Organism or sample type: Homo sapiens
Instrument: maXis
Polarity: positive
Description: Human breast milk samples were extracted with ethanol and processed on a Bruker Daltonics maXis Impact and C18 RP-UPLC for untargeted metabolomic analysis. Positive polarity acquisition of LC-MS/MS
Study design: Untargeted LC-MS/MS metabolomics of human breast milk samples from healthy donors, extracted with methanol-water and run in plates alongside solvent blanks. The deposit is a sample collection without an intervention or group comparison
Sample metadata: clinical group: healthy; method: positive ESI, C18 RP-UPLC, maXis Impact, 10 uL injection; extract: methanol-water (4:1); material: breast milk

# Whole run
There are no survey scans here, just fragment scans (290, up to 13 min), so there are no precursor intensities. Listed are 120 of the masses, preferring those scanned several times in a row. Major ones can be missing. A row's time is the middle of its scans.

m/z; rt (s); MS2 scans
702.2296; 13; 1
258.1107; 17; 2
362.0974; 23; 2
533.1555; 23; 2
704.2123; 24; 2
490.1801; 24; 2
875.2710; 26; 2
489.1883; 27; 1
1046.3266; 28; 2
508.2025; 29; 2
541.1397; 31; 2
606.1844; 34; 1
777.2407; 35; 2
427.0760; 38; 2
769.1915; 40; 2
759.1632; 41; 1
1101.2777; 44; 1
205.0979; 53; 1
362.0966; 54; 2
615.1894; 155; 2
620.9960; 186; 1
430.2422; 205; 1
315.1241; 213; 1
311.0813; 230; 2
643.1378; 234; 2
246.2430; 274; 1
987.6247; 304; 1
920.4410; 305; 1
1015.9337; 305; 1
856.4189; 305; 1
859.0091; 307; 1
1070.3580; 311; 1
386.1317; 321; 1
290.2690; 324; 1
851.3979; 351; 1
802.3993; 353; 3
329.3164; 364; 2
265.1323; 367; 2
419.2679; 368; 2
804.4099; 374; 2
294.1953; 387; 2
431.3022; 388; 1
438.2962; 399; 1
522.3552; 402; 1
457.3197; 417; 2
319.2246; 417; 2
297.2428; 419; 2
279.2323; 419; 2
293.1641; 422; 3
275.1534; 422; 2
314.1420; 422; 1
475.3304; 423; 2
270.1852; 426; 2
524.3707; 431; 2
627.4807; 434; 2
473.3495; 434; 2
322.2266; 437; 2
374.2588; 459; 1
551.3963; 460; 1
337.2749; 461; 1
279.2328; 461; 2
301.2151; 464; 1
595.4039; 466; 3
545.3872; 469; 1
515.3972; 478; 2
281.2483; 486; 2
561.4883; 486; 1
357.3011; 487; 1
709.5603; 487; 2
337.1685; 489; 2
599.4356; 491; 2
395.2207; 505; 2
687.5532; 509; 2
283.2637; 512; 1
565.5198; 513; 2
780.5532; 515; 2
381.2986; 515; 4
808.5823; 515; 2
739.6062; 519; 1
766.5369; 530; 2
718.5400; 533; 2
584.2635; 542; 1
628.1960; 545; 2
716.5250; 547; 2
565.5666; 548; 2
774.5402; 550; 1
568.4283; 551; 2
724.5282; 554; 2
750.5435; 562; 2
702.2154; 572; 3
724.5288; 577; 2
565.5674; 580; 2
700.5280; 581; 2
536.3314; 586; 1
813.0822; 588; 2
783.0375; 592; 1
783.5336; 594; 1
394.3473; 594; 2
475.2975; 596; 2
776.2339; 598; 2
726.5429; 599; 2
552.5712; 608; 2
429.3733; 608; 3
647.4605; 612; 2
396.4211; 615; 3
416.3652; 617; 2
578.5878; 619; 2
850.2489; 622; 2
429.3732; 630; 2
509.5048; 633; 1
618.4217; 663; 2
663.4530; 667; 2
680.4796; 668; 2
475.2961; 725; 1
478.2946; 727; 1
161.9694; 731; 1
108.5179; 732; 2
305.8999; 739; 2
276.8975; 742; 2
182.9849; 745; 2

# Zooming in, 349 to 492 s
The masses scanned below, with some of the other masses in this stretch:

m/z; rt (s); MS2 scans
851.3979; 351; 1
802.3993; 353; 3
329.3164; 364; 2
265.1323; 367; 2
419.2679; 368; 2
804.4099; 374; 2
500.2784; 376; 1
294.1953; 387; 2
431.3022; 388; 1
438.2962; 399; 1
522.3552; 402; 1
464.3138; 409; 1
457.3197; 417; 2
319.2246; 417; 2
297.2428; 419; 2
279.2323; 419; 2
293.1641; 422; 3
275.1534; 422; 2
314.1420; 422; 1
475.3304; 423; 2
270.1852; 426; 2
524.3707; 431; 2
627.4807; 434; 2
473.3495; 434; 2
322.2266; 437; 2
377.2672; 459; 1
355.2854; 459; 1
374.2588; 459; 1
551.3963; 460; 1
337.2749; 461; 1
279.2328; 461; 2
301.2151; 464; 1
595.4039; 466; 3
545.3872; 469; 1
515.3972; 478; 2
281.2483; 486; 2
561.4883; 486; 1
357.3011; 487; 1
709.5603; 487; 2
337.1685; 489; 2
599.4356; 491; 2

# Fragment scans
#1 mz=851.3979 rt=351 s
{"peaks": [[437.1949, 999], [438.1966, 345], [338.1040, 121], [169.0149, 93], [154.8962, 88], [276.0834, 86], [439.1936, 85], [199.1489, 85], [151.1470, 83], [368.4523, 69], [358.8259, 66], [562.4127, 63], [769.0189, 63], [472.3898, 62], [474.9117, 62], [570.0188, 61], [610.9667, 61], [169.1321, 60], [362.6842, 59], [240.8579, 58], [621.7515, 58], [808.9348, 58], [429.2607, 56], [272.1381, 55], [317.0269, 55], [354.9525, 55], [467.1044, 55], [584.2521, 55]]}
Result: Best ion formula, uncertain: C48H60NaO12+. This scan alone may not settle the call. Estimated probability 0.77.
Annotated peaks:
- 317.0269 C13H10NaO8+
- 199.1489 C15H19+

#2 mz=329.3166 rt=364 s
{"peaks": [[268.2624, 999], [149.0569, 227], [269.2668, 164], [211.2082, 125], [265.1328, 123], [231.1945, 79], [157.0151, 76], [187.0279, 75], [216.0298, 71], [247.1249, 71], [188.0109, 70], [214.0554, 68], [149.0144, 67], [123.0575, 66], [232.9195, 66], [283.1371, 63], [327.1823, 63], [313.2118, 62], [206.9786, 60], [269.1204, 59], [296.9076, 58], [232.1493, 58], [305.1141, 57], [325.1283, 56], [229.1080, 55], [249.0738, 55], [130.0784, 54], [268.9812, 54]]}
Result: Best ion formula, uncertain: C19H41N2O2+. This scan alone may not settle the call.

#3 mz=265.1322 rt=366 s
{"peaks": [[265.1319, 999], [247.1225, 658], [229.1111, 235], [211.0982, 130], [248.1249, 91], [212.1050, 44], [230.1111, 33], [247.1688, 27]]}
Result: Mass differences fit H2O to 247.1225, 2 H2O to 229.1111. Formula: undetermined. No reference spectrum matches.

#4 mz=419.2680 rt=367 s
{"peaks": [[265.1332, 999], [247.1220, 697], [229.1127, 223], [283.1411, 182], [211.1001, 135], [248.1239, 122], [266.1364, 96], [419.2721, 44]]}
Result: Candidate ion formulas, none certain: C19H39N4O4S+ 0.13. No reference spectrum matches.

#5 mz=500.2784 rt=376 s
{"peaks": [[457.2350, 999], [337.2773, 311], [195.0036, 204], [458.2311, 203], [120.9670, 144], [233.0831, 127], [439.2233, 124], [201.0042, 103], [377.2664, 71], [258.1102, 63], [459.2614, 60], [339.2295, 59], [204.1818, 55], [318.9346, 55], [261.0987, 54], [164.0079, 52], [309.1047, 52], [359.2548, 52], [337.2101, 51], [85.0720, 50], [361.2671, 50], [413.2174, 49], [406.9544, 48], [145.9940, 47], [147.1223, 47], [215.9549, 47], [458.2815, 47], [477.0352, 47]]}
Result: Tentatively the lipid LPE 20:5 (C25H42NO7P, [M+H]+). This scan alone may not settle the call. Estimated probability 0.68.
Annotated peaks:
- 458.2311 C22H37NO7P+ loss of C3H6
- 457.2350 C23H38O7P+ loss of C2H5N
- 439.2233 C23H36O6P+ loss of C2H7NO
- 339.2295 C16H36O5P+ loss of C9H7NO2
- 337.2773 C24H35N+•
- 258.1102 C8H21NO6P+
- 233.0831 C16H11NO+•

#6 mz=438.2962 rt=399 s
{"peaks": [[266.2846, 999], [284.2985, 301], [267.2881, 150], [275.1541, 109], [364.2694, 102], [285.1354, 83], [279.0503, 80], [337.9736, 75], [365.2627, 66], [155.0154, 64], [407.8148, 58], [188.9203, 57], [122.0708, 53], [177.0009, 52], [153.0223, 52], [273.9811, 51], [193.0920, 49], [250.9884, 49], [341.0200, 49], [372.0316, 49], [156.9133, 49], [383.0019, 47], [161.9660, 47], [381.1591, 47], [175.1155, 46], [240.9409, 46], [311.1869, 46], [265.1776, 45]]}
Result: Tentatively the lipid LPE O-16:1 (C21H44NO6P, [M+H]+). Estimated probability 0.59.
Annotated peaks:
- 266.2846 C18H36N+ loss of C3H9O6P

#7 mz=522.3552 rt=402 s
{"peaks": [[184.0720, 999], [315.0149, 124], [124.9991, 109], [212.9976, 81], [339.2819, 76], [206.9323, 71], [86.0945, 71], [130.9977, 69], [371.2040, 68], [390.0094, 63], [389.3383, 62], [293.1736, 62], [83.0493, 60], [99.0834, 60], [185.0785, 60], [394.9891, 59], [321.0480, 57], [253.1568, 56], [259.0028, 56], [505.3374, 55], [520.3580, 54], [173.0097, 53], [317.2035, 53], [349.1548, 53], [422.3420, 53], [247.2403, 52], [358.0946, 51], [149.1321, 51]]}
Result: Ion formula C26H53NO7P+; adduct and structure open.

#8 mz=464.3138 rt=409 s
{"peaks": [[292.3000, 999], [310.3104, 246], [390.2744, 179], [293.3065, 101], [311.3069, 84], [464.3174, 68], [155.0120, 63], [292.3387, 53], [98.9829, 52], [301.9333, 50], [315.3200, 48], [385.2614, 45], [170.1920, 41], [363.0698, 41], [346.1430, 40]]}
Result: Tentatively the lipid LPE O-18:2 (C23H46NO6P, [M+H]+). This scan alone may not settle the call. Estimated probability 0.55.
Annotated peaks:
- 464.3174 precursor
- 310.3104 C20H40NO+ loss of C3H7O5P
- 292.3000 C20H38N+ loss of C3H9O6P

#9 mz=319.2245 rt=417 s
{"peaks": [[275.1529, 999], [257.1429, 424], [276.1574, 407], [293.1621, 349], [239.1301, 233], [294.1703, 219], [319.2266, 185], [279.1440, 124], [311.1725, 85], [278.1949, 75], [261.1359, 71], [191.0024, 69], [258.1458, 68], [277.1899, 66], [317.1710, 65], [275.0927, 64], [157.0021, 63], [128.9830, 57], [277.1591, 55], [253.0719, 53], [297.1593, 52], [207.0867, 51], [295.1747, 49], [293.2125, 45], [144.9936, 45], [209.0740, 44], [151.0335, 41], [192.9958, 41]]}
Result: Best ion formula, uncertain: C18H32NaO3+. Another ion of the same compound would help confirm this. Much of the strong signal is not assigned to this ion.

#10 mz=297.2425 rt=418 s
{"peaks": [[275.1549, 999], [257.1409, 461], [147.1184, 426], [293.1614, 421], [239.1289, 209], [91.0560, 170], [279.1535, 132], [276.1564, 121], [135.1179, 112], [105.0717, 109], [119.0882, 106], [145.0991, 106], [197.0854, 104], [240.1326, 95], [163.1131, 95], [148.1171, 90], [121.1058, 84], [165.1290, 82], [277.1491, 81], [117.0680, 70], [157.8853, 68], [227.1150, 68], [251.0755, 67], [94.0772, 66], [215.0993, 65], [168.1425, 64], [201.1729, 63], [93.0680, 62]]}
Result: Best ion formula, uncertain: C18H33O3+. Much of the strong signal is not assigned to this ion.

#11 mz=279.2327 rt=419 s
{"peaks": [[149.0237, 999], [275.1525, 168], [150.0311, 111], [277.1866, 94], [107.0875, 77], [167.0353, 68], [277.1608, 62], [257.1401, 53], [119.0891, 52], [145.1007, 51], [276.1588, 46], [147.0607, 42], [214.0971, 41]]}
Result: Best ion formula, uncertain: C18H31O2+. This scan alone may not settle the call. Much of the strong signal is not assigned to this ion.

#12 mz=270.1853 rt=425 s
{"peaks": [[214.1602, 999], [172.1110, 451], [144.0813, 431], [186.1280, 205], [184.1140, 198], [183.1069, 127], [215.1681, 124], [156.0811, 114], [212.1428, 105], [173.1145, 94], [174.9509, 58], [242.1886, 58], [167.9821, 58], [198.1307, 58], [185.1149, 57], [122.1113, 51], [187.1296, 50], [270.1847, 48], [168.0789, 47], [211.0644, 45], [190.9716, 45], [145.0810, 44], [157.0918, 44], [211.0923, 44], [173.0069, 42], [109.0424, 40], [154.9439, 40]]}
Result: Best ion formula, uncertain: C18H24NO+. This scan alone may not settle the call. Estimated probability 0.87.
Annotated peaks:
- 270.1847 precursor
- 215.1681 C15H21N+•
- 214.1602 C15H20N+ loss of C3H4O
- 186.1280 C13H16N+ loss of C5H8O
- 156.0811 C11H10N+ loss of C7H14O
- 144.0813 C10H10N+ loss of C8H14O

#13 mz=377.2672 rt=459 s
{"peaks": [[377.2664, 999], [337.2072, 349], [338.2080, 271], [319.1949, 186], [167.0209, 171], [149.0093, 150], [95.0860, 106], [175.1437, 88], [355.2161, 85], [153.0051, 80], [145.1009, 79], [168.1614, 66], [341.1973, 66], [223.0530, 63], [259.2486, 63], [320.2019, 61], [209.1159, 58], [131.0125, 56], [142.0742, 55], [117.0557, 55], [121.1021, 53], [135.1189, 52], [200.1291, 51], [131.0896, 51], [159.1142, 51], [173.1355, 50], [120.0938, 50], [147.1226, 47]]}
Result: Best ion formula, uncertain: C21H38NaO4+. Another ion of the same compound would help confirm this. Much of the strong signal is not assigned to this ion.

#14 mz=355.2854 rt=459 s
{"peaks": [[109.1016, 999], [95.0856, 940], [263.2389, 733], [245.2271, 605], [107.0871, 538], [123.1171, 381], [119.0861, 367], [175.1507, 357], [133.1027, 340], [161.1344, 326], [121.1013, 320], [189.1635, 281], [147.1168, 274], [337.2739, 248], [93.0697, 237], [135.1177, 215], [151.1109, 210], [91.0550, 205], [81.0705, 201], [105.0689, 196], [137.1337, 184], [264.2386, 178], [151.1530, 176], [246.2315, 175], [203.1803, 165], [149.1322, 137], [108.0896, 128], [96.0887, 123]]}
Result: Ion C21H39O4+, likely [M+H]+ of C21H38O4; structure open. Estimated probability 0.92.
Annotated peaks:
- 337.2739 C21H37O3+ loss of H2O
- 263.2389 C18H31O+ loss of C3H8O3
- 245.2271 C18H29+
- 189.1635 C14H21+
- 149.1322 C11H17+
- 147.1168 C11H15+
- 137.1337 C10H17+
- 135.1177 C10H15+
- 123.1171 C9H15+
- 121.1013 C9H13+
- 119.0861 C9H11+
- 109.1016 C8H13+
- 95.0856 C7H11+
- 93.0697 C7H9+
- 91.0550 C7H7+
- 81.0705 C6H9+

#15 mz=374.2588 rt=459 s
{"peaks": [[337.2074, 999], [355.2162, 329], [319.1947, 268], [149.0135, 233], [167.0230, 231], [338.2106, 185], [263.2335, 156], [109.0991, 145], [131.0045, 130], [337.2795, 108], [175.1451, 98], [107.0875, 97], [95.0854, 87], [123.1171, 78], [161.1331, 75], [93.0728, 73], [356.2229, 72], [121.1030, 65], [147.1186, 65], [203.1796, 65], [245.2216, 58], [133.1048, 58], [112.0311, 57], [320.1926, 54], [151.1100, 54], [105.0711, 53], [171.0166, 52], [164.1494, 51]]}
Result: By mass alone: 161.1331 C12H17+, 123.1171 C9H15+, 95.0854 C7H11+. Formula: undetermined. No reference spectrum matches.

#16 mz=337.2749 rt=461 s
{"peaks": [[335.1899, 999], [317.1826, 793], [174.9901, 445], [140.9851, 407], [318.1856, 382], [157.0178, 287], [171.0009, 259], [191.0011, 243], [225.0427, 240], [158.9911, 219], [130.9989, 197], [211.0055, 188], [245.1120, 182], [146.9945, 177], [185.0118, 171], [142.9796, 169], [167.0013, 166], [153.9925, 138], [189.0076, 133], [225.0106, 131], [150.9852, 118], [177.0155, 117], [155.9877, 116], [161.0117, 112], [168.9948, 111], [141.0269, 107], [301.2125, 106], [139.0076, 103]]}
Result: Best ion formula, uncertain: C21H37O3+. This scan alone may not settle the call. Much of the strong signal is not assigned to this ion.

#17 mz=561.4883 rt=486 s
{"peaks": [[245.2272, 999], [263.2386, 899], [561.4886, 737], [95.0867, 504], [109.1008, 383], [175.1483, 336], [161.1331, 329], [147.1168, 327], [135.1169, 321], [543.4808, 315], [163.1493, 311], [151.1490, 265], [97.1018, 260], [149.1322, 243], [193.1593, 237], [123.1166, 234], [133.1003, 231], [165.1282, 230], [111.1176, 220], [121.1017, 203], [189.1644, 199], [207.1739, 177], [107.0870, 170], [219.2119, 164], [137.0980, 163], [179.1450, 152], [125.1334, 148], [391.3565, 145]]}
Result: Ion formula C36H65O4+; adduct and structure open. Estimated probability 1.00. Likely class: Fatty Acyls.
Annotated peaks:
- 561.4886 precursor
- 543.4808 C36H63O3+ loss of H2O
- 391.3565 C26H47O2+ loss of C10H18O2
- 263.2386 C18H31O+
- 245.2272 C18H29+
- 219.2119 C16H27+
- 207.1739 C14H23O+
- 193.1593 C13H21O+
- 189.1644 C14H21+
- 175.1483 C13H19+
- 165.1282 C11H17O+
- 163.1493 C12H19+
- 161.1331 C12H17+
- 151.1490 C11H19+
- 149.1322 C11H17+
- 147.1168 C11H15+
- 135.1169 C10H15+
- 125.1334 C9H17+
- 123.1166 C9H15+
- 121.1017 C9H13+
- 111.1176 C8H15+
- 109.1008 C8H13+
- 97.1018 C7H13+
- 95.0867 C7H11+

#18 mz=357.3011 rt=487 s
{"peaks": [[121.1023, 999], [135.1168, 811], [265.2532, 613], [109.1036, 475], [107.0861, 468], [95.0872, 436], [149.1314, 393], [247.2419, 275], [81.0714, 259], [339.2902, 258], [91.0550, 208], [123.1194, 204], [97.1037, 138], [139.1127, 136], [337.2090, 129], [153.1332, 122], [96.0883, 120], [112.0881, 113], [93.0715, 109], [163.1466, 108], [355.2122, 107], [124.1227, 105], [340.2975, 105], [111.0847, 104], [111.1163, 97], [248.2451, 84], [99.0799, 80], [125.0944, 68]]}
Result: Ion C21H41O4+, likely [M+H]+ of C21H40O4; structure open. Estimated probability 0.95. Likely class: Glycerolipids.
Annotated peaks:
- 339.2902 C21H39O3+ loss of H2O
- 265.2532 C18H33O+ loss of C3H8O3
- 247.2419 C18H31+
- 139.1127 C9H15O+
- 135.1168 C10H15+
- 121.1023 C9H13+
- 111.1163 C8H15+
- 107.0861 C8H11+
- 99.0799 C6H11O+
- 91.0550 C7H7+

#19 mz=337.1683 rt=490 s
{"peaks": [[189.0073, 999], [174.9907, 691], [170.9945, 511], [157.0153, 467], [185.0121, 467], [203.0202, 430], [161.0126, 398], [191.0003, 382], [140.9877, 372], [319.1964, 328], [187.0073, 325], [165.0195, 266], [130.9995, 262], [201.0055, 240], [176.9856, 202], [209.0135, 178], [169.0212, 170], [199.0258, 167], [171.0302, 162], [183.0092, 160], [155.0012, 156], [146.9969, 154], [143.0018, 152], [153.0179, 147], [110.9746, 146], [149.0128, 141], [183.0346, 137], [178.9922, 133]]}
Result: Reads as metal adduct ion. Estimated probability 0.71.

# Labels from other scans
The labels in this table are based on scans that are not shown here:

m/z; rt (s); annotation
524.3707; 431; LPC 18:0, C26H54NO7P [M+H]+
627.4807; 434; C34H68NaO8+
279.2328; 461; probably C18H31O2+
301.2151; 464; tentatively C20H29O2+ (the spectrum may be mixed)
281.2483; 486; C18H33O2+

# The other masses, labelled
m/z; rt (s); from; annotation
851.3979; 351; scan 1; tentatively C48H60NaO12+
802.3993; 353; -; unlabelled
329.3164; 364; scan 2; tentatively C19H41N2O2+
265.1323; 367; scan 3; unlabelled
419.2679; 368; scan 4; unlabelled
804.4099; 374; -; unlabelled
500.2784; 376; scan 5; tentatively LPE 20:5, C25H42NO7P [M+H]+
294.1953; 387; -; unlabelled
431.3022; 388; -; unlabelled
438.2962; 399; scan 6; tentatively LPE O-16:1, C21H44NO6P [M+H]+
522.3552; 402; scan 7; probably C26H53NO7P+
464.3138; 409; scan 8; tentatively LPE O-18:2, C23H46NO6P [M+H]+
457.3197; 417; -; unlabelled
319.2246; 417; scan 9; tentatively C18H32NaO3+ (the spectrum may be mixed)
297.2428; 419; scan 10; tentatively C18H33O3+ (the spectrum may be mixed)
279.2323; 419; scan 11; tentatively C18H31O2+ (the spectrum may be mixed)
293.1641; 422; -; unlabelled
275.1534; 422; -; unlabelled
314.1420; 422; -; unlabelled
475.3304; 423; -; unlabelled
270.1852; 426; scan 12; tentatively C18H24NO+
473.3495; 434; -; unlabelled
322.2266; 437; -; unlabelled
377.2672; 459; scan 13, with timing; probably [M+Na]+ of the molecule that gives 355.2854 (C21H38O4)
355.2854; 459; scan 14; probably C21H38O4 [M+H]+
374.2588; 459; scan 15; unlabelled
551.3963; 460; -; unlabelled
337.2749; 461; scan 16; tentatively C21H37O3+ (the spectrum may be mixed)
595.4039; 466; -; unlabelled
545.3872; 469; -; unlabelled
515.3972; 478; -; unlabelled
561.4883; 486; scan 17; C36H65O4+
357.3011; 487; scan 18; probably C21H40O4 [M+H]+
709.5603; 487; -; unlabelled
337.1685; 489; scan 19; probably a metal adduct ion
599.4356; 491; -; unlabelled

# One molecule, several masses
- At 459 s, 2 masses probably come from one molecule, C21H38O4: 355.2854 [M+H]+ and 377.2672 [M+Na]+.